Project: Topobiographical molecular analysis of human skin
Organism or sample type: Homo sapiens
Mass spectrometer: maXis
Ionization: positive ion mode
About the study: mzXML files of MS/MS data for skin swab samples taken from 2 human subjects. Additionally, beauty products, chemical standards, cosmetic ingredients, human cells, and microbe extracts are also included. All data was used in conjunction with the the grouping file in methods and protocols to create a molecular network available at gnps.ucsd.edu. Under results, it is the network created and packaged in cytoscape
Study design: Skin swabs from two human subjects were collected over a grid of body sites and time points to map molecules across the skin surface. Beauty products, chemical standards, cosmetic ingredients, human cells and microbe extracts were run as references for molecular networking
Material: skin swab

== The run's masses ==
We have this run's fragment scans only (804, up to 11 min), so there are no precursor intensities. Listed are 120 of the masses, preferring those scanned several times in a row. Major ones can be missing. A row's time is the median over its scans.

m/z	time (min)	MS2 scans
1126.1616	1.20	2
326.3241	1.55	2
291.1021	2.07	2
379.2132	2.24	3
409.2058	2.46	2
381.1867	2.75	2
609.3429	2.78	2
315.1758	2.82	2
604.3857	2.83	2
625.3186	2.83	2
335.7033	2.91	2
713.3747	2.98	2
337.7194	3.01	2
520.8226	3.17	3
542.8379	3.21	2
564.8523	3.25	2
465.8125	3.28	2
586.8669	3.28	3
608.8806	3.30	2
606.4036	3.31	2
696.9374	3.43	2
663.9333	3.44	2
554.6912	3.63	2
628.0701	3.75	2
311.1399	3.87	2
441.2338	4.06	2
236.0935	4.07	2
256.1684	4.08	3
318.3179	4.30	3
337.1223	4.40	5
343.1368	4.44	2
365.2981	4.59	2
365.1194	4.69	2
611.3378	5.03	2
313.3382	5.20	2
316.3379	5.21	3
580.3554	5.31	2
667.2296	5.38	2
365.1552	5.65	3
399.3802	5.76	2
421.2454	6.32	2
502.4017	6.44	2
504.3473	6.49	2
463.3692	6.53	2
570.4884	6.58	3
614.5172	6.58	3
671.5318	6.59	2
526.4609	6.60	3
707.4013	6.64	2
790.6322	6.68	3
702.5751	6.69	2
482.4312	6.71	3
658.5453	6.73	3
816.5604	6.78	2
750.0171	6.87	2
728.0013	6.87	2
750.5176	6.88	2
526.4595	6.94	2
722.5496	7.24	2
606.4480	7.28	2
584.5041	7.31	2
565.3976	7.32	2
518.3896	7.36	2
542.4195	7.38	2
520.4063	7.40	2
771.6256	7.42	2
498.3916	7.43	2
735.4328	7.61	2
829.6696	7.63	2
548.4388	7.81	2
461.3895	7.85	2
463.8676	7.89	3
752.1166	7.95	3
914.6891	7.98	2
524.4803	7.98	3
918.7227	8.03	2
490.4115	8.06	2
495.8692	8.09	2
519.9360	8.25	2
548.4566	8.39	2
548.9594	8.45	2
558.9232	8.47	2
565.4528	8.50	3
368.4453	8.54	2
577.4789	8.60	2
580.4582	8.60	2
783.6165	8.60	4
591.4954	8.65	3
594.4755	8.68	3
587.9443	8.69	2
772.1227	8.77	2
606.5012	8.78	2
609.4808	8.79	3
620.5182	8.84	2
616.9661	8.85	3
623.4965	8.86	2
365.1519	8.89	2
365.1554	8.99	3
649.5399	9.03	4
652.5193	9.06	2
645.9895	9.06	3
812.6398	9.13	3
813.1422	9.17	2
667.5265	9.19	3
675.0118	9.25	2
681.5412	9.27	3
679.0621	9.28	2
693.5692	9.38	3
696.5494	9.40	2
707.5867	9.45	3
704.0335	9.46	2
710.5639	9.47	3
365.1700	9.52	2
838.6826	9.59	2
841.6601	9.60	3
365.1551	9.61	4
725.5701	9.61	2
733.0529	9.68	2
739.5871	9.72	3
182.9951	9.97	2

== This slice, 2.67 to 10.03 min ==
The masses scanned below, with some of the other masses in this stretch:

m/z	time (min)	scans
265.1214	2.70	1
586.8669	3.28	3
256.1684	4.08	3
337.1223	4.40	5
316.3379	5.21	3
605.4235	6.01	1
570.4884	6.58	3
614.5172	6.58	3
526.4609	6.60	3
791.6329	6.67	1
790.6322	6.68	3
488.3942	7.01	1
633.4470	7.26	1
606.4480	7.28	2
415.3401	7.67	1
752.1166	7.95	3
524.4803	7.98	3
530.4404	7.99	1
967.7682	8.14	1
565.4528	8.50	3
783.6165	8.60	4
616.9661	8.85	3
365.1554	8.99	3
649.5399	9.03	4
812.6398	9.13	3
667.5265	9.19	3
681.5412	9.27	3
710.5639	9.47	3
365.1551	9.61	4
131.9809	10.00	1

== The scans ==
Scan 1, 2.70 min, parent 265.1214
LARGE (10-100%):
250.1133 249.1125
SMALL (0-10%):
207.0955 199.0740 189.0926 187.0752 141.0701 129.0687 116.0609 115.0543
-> Likely metal adduct ion.

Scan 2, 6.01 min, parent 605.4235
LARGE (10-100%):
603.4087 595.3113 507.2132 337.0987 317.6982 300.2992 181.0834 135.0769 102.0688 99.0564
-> Ion formula probably C30H62NaO10+. Another ion of the same compound would help confirm this.

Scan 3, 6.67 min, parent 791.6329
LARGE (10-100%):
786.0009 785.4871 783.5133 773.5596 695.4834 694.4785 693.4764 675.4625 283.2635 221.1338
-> Ion formula probably C44H89NO8P+. The selected precursor is its M+1 isotope peak.

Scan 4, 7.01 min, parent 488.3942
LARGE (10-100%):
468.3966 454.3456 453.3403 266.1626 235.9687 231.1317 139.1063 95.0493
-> Ion formula probably C27H54NO6+.

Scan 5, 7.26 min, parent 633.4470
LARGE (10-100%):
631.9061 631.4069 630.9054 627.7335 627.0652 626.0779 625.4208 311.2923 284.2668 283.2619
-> Ion formula probably C32H66NaO10+. Another ion of the same compound would help confirm this.

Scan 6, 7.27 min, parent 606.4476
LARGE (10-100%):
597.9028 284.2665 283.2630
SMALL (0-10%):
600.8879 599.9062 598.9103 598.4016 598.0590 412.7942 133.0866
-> Ion formula probably C30H65NNaO9+. Another ion of the same compound would help confirm this.
Assigned peaks:
- m/z 133.0866 C6H13O3+
- m/z 283.2630 C18H35O2+

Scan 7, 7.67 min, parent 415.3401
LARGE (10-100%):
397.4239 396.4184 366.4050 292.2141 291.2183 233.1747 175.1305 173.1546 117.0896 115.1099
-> Ion formula probably C24H47O5+. Another ion of the same compound would help confirm this.

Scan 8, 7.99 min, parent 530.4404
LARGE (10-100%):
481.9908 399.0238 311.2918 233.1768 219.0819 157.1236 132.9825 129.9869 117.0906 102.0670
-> Ion formula probably C30H60NO6+.

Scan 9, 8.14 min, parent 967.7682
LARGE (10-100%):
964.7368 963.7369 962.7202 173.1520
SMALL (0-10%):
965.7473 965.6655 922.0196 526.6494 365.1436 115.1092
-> Ion formula probably C62H104NaO6+. Another ion of the same compound would help confirm this.

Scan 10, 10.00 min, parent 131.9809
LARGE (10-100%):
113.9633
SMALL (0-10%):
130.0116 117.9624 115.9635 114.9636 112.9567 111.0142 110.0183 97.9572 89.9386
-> Likely inorganic or metal-containing ion. This scan alone may not settle the call.

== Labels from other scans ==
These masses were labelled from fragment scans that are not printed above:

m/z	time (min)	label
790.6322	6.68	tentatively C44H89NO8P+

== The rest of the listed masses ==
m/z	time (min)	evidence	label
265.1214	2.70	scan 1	probably a metal adduct ion
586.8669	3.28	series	likely an ethoxylated polymer, one of a series with steps of C2H4O
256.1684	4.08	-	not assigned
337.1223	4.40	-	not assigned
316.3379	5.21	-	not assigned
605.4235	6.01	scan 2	tentatively C30H62NaO10+
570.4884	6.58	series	likely an ethoxylated polymer, one of a series with steps of C2H4O
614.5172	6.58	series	likely an ethoxylated polymer, one of a series with steps of C2H4O
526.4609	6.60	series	likely an ethoxylated polymer, one of a series with steps of C2H4O
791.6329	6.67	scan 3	perhaps an isotope peak of C44H89NO8P+
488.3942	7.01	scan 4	tentatively C27H54NO6+
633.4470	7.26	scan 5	tentatively C32H66NaO10+
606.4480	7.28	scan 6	tentatively C30H65NNaO9+
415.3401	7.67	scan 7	tentatively C24H47O5+
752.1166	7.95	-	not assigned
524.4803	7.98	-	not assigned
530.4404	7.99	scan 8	tentatively C30H60NO6+
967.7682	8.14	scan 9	tentatively C62H104NaO6+
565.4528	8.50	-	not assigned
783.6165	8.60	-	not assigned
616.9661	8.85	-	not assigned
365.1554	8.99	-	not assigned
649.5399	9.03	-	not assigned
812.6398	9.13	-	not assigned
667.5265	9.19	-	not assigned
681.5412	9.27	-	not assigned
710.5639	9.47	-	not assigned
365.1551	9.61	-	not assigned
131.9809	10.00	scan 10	probably an inorganic or metal-containing ion